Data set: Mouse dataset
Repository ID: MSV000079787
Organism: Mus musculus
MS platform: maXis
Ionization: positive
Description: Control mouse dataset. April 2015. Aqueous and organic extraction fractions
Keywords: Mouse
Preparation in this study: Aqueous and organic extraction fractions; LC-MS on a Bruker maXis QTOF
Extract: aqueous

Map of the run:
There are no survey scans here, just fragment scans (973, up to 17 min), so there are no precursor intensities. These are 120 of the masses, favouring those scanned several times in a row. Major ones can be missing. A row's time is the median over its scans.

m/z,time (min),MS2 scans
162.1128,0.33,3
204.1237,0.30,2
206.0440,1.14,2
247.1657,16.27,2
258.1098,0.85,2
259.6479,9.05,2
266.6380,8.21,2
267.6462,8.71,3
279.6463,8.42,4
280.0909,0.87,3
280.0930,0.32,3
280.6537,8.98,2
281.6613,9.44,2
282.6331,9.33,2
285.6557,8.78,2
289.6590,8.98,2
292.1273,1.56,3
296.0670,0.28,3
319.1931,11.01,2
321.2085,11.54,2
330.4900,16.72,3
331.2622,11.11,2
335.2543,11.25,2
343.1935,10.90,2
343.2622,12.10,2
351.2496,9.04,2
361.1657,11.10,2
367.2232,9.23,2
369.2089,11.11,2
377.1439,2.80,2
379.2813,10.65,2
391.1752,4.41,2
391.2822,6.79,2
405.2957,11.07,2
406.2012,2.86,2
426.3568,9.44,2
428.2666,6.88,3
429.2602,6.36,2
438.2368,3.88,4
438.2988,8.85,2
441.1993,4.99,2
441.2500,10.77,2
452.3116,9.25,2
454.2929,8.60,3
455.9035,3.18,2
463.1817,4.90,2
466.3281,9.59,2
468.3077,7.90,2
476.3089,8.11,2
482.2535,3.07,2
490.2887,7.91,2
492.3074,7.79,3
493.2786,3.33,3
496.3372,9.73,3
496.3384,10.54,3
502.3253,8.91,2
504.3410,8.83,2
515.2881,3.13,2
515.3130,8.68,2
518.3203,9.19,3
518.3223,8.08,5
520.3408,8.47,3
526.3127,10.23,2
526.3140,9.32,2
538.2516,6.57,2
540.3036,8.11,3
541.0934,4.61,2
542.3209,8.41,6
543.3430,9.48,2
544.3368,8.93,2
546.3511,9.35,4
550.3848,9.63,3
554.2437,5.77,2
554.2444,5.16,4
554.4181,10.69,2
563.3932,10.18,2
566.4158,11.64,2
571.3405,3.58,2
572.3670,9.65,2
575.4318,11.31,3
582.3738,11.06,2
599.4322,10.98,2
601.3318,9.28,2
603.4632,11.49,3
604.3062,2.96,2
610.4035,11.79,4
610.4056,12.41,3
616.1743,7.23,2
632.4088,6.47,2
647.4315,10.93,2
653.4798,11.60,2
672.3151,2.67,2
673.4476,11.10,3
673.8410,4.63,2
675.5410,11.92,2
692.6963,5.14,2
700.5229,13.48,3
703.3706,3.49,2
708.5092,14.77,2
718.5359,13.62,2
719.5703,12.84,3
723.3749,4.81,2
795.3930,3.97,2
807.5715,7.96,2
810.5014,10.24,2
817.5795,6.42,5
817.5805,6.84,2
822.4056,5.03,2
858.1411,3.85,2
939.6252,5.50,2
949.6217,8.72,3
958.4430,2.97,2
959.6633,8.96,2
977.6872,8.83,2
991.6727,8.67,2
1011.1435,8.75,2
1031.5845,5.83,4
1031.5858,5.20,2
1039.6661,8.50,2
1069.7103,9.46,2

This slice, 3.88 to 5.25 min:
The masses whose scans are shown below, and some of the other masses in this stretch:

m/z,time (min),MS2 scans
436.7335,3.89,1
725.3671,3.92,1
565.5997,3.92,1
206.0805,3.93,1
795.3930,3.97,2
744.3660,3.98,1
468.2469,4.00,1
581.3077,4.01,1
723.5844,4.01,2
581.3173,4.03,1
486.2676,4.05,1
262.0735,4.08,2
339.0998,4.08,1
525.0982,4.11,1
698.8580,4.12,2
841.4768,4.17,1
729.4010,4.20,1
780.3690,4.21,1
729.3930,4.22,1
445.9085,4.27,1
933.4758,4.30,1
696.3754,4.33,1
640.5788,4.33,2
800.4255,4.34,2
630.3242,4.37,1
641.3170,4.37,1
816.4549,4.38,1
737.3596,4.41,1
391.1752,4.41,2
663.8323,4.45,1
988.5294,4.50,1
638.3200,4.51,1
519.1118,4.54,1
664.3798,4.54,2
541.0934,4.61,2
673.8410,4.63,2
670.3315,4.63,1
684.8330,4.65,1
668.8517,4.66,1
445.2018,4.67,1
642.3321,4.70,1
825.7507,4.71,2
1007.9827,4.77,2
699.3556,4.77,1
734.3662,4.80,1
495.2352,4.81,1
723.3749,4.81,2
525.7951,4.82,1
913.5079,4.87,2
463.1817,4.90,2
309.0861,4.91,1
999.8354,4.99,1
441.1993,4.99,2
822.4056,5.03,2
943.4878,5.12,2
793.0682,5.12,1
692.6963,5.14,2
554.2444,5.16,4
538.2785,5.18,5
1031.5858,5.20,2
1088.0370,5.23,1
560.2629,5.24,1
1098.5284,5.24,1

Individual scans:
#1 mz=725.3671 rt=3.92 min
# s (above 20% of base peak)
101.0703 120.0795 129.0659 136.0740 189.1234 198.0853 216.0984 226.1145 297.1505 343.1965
Fragments with one fitting formula: 101.0703 C4H9N2O+. No confident formula. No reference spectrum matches.

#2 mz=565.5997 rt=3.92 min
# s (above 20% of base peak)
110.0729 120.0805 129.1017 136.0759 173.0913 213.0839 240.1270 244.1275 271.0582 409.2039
Fragments with one fitting formula: 173.0913 C7H13N2O3+, 136.0759 C8H10NO+, 120.0805 C8H10N+. No confident formula. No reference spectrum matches.

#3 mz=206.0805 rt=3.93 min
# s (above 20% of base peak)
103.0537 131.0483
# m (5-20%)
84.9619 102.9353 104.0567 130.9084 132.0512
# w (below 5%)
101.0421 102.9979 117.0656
Ion formula probably C11H12NO3+. This spectrum alone may not be enough to confirm it. Confidence 0.63.
Peak formulas, by exact mass:
- m/z 131.0483 C9H7O+
- m/z 103.0537 C8H7+

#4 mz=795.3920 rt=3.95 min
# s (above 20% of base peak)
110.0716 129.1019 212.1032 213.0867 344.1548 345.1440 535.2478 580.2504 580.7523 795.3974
No confident formula. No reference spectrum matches.

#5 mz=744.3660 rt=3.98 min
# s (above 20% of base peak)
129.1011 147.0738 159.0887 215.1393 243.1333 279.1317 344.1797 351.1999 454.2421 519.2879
No confident formula. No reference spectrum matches.

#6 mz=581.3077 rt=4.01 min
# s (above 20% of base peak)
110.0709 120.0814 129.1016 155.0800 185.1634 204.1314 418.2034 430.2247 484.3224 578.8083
Fragments with one fitting formula: 120.0814 C8H10N+. No confident formula. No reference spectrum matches.

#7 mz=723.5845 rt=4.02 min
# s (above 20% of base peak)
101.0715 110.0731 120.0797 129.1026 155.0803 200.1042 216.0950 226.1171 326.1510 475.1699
Fragments with one fitting formula: 129.1026 C6H13N2O+, 101.0715 C4H9N2O+. No confident formula. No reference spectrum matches.

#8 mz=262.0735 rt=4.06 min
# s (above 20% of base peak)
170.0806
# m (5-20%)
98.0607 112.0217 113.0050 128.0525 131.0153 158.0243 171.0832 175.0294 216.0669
Ion formula probably C10H16NO5S+. Confidence 0.56.
Peak formulas, by exact mass:
- m/z 216.0669 C9H14NO3S+
- m/z 170.0806 C8H12NO3+
- m/z 131.0153 C5H7O2S+
- m/z 128.0525 C6H10NS+
- m/z 113.0050 C5H5OS+
- m/z 112.0217 C5H6NS+
- m/z 98.0607 C5H8NO+

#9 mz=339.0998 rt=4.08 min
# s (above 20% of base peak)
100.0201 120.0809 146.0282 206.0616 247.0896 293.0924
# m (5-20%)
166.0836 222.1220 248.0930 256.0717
Fragments with one fitting formula: 120.0809 C8H10N+. No confident formula. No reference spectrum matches.

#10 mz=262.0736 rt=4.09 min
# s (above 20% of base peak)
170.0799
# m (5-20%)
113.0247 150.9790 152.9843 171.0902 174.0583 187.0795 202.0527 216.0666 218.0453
Losses from the precursor: C2H4O2 to 202.0527. Tentative formulas, best first: C10H16NO5S+ 0.21. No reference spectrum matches.

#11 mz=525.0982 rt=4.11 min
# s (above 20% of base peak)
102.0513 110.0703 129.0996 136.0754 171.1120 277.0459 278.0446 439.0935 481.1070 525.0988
Losses from the precursor: CO2 to 481.1070. Fragments with one fitting formula: 110.0703 C5H8N3+. No confident formula. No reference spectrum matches.

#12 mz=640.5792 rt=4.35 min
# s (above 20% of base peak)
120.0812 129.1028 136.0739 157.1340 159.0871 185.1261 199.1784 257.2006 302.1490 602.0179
Fragments with one fitting formula: 157.1340 C8H17N2O+, 129.1028 C6H13N2O+, 120.0812 C8H10N+. No confident formula. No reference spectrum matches.

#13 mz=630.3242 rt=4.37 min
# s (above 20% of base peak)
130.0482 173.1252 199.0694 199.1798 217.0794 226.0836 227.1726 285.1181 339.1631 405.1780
No confident formula. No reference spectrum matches.

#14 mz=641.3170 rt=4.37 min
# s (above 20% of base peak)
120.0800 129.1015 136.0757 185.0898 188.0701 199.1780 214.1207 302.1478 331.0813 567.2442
Fragments with one fitting formula: 136.0757 C8H10NO+, 120.0800 C8H10N+. No confident formula. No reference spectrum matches.

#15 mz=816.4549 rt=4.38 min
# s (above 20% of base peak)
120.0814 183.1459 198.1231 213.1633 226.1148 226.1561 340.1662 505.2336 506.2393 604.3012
Fragments with one fitting formula: 120.0814 C8H10N+. No confident formula. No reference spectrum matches.

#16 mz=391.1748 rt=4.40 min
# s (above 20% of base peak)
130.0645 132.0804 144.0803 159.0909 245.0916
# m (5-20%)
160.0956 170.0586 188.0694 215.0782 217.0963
Neutral formula C22H22N4O3 ([M+H]+); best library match H-trp-trp-oh, SMILES NC(Cc1c[nH]c2ccccc12)C(=O)NC(Cc1c[nH]c2ccccc12)C(=O)O.
Peak formulas, by exact mass:
- m/z 245.0916 C13H13N2O3+
- m/z 217.0963 C12H13N2O2+
- m/z 188.0694 C11H10NO2+ (*C(Cc1c[nH]c2ccccc12)C(=O)O)
- m/z 170.0586 C11H8NO+
- m/z 159.0909 C10H11N2+ tryptophan immonium
- m/z 144.0803 C10H10N+
- m/z 132.0804 C9H10N+ (*Cc1c[nH]c2ccccc12)
- m/z 130.0645 C9H8N+ indolylmethyl (quinolinium)

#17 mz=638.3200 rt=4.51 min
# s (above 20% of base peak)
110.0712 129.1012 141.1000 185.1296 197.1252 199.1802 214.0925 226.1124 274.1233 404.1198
No confident formula. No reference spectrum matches.

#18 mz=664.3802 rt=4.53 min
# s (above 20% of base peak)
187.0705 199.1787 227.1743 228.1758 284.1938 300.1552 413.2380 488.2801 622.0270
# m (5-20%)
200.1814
No confident formula. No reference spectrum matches.

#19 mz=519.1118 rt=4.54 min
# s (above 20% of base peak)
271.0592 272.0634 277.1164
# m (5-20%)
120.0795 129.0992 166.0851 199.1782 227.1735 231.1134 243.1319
Ion formula C24H23O13+; adduct and structure open. Confidence 0.99.
Peak formulas, by exact mass:
- m/z 271.0592 C15H11O5+

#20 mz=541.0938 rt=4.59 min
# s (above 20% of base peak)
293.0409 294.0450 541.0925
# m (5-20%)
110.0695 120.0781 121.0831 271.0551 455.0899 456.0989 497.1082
Ion C24H22NaO13+, likely [M+Na]+ of C24H22O13; structure open. Confidence 0.71.
Peak formulas, by exact mass:
- m/z 541.0925 precursor
- m/z 456.0989 C21H21NaO10+•
- m/z 293.0409 C15H10NaO5+
Candidates for C24H22O13 [M+Na]+, with the chance of each:
- Malonylgenistin, O=C(O)CC(=O)OCC1OC(Oc2cc(O)c3c(=O)c(-c4ccc(O)cc4)coc3c2)C(O)C(O)C1O (15%)
- O=C(O)CC(=O)OCC1OC(Oc2cc(O)c3c(=O)cc(-c4ccc(O)cc4)oc3c2)C(O)C(O)C1O (7%)
- O=C(O)CC(=O)OCC1OC(Oc2cc(O)c3c(=O)c(-c4ccccc4O)coc3c2)C(O)C(O)C1O (6%)
- O=C(O)CC(=O)OCC1OC(Oc2ccc(O)c3c(=O)c(-c4ccc(O)cc4)coc23)C(O)C(O)C1O (4%)
- O=C(O)CC(=O)OCC1OC(Oc2ccc3occ(-c4ccc(O)cc4)c(=O)c3c2O)C(O)C(O)C1O (3%)
- not listed (65%)

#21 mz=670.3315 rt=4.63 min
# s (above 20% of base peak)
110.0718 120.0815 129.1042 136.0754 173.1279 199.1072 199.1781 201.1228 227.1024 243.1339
Fragments with one fitting formula: 120.0815 C8H10N+. No confident formula. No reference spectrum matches.

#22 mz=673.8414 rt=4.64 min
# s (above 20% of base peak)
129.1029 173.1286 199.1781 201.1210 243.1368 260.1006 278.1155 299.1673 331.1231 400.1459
Fragments with one fitting formula: 129.1029 C6H13N2O+. No confident formula. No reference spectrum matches.

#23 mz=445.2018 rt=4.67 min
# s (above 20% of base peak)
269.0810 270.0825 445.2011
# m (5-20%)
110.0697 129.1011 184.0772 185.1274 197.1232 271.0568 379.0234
Ion formula probably C19H34NaO10+. A better scan would help confirm this. Much of the strong signal is not assigned to this ion.

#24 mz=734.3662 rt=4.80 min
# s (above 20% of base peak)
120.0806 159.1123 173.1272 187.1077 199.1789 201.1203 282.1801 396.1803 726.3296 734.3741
Fragments with one fitting formula: 120.0806 C8H10N+. No confident formula. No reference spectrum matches.

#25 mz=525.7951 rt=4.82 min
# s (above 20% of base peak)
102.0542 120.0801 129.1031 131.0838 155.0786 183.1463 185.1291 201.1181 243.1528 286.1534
Fragments with one fitting formula: 120.0801 C8H10N+, 102.0542 C4H8NO2+. No confident formula. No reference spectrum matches.

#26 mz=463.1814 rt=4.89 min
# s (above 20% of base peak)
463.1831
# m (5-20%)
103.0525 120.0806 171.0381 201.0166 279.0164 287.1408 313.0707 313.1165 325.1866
Ion formula C24H28N2NaO6+; adduct and structure open. Another ion of the same compound would help confirm this.

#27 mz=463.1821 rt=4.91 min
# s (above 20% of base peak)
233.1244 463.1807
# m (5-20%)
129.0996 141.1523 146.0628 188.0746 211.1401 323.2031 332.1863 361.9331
Ion formula C24H28N2NaO6+; adduct and structure open. Another ion of the same compound would help confirm this.

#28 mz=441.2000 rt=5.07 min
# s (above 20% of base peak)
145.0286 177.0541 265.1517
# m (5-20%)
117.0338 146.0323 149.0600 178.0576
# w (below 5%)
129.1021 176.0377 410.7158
[M+H]+ of C24H28N2O6, probably Diferuloyl putrescine, COc1cc(C=CC(=O)NCCCCNC(=O)C=Cc2ccc(O)c(OC)c2)ccc1O. Confidence 0.80.
Peak formulas, by exact mass:
- m/z 177.0541 C10H9O3+ feruloyl acylium
- m/z 149.0600 C9H9O2+ (*C=Cc1ccc(O)c(OC)c1)
- m/z 145.0286 C9H5O2+
- m/z 117.0338 C8H5O+
Candidates for C24H28N2O6 [M+H]+, with the chance of each:
- Diferuloyl putrescine, COc1cc(C=CC(=O)NCCCCNC(=O)C=Cc2ccc(O)c(OC)c2)ccc1O (80%)
- not listed (20%)

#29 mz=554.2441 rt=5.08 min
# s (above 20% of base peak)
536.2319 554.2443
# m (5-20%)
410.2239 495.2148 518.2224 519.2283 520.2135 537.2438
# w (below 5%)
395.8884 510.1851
Losses from the precursor: H2O to 536.2319, 2 H2O to 518.2224. No confident formula. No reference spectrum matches.

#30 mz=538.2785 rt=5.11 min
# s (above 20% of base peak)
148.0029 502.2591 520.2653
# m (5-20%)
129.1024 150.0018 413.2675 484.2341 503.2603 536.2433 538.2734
Ion C26H45NNaO7S+, likely [M+Na]+ of C26H45NO7S; structure open. Confidence 0.97.
Peak formulas, by exact mass:
- m/z 538.2734 precursor
- m/z 520.2653 C26H43NNaO6S+
- m/z 150.0018 C3H4NO6+
Candidates for C26H45NO7S [M+Na]+, with the chance of each:
- CC(CCC(=O)NCCS(=O)(=O)O)C1CCC2C3(O)CCC4CC(O)CCC4(C)C3CC(O)C12C (7%)
- CC(CCC(=O)NCCS(=O)(=O)O)C1CCC2C3CC(O)C4CC(O)CCC4(C)C3CC(O)C12C (6%)
- Taurocholic acid, CC(CCC(=O)NCCS(=O)(=O)O)C1CCC2C3C(O)CC4CC(O)CCC4(C)C3CC(O)C12C (6%)
- taurohyocholic acid, CC(CCC(=O)NCCS(=O)(=O)O)C1CCC2C3C(O)C(O)C4CC(O)CCC4(C)C3CCC12C (6%)
- not listed (75%)

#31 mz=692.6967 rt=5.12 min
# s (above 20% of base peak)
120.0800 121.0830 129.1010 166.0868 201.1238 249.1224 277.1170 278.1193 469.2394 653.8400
Fragments with one fitting formula: 166.0868 C9H12NO2+, 120.0800 C8H10N+. No confident formula. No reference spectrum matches.

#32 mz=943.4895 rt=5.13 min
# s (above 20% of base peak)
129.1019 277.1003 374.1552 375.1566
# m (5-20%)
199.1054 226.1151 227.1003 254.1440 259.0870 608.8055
No confident formula. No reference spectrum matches.

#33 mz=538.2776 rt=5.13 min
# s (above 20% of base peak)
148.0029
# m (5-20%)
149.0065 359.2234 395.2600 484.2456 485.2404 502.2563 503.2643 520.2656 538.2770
Ion C26H45NNaO7S+, likely [M+Na]+ of C26H45NO7S; structure open. Confidence 0.97.
Peak formulas, by exact mass:
- m/z 538.2770 precursor
- m/z 520.2656 C26H43NNaO6S+
Candidates for C26H45NO7S [M+Na]+, with the chance of each:
- taurohyocholic acid, CC(CCC(=O)NCCS(=O)(=O)O)C1CCC2C3C(O)C(O)C4CC(O)CCC4(C)C3CCC12C (10%)
- CC(CCC(=O)NCCS(=O)(=O)O)C1CCC2C3(O)CCC4CC(O)CCC4(C)C3CC(O)C12C (4%)
- not listed (86%)

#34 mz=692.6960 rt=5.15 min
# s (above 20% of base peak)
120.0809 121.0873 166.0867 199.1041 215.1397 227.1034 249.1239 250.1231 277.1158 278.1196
Fragments with one fitting formula: 166.0867 C9H12NO2+, 120.0809 C8H10N+. No confident formula. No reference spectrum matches.

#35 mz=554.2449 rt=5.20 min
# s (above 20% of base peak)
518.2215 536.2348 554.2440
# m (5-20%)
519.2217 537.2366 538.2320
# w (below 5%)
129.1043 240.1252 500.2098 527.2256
Losses from the precursor: H2O to 536.2348, 2 H2O to 518.2215. No confident formula. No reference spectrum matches.

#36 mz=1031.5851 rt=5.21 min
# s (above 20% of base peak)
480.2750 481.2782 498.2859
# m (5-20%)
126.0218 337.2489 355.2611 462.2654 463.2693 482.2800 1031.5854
Ion formula C52H91N2O14S2+; adduct and structure open. Confidence 1.00.
Peak formulas, by exact mass:
- m/z 1031.5854 precursor
- m/z 355.2611 C24H35O2+
- m/z 126.0218 C2H8NO3S+

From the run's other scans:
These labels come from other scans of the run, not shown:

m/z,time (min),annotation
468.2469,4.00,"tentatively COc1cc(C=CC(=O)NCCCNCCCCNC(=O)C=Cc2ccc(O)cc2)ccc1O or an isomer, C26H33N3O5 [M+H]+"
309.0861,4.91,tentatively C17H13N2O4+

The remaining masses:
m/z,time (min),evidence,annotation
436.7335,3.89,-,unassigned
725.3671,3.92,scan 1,unassigned
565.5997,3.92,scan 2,unassigned
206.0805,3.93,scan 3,tentatively C11H12NO3+
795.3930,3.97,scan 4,unassigned
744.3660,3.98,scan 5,unassigned
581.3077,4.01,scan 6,unassigned
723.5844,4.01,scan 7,unassigned
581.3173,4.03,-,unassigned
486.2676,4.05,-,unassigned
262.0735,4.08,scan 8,tentatively C10H16NO5S+
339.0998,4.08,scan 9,unassigned
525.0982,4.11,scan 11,unassigned
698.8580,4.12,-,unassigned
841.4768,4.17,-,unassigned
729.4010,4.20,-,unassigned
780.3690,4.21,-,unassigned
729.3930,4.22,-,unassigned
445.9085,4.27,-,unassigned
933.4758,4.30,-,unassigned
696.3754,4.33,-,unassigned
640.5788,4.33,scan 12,unassigned
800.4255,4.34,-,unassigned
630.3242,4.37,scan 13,unassigned
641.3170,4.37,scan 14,unassigned
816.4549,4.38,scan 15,unassigned
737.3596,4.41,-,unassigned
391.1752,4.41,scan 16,"putatively H-trp-trp-oh, C22H22N4O3 [M+H]+"
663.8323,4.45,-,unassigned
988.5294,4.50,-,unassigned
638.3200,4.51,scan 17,unassigned
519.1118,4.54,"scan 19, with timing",probably [M+H]+ of the molecule that gives 541.0934 (C24H22O13)
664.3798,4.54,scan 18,unassigned
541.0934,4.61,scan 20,probably C24H22O13 [M+Na]+
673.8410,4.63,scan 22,unassigned
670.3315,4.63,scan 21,unassigned
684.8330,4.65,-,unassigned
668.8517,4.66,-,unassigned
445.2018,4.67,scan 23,tentatively C19H34NaO10+ (the spectrum may be mixed)
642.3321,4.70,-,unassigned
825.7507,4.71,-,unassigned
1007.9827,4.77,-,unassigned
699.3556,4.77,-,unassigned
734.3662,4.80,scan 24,unassigned
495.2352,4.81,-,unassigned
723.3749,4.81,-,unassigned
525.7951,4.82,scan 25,unassigned
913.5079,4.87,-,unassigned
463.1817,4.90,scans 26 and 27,probably C24H28N2NaO6+
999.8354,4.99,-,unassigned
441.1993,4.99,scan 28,"likely Diferuloyl putrescine, C24H28N2O6 [M+H]+"
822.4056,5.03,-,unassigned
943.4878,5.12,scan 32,unassigned
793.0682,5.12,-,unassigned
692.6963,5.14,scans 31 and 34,unassigned
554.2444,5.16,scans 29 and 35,unassigned
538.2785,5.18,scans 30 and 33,probably C26H45NO7S [M+Na]+
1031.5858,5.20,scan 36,C52H91N2O14S2+
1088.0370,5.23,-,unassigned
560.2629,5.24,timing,probably [M+2Na-H]+ of the molecule that gives 538.2785 (C26H45NO7S)
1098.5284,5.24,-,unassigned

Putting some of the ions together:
- At 4.61 min, 2 masses probably come from one molecule, C24H22O13: 541.0934 [M+Na]+ and 519.1118 [M+H]+.
- At 5.18 min, 2 masses probably come from one molecule, C26H45NO7S: 538.2785 [M+Na]+ and 560.2629 [M+2Na-H]+.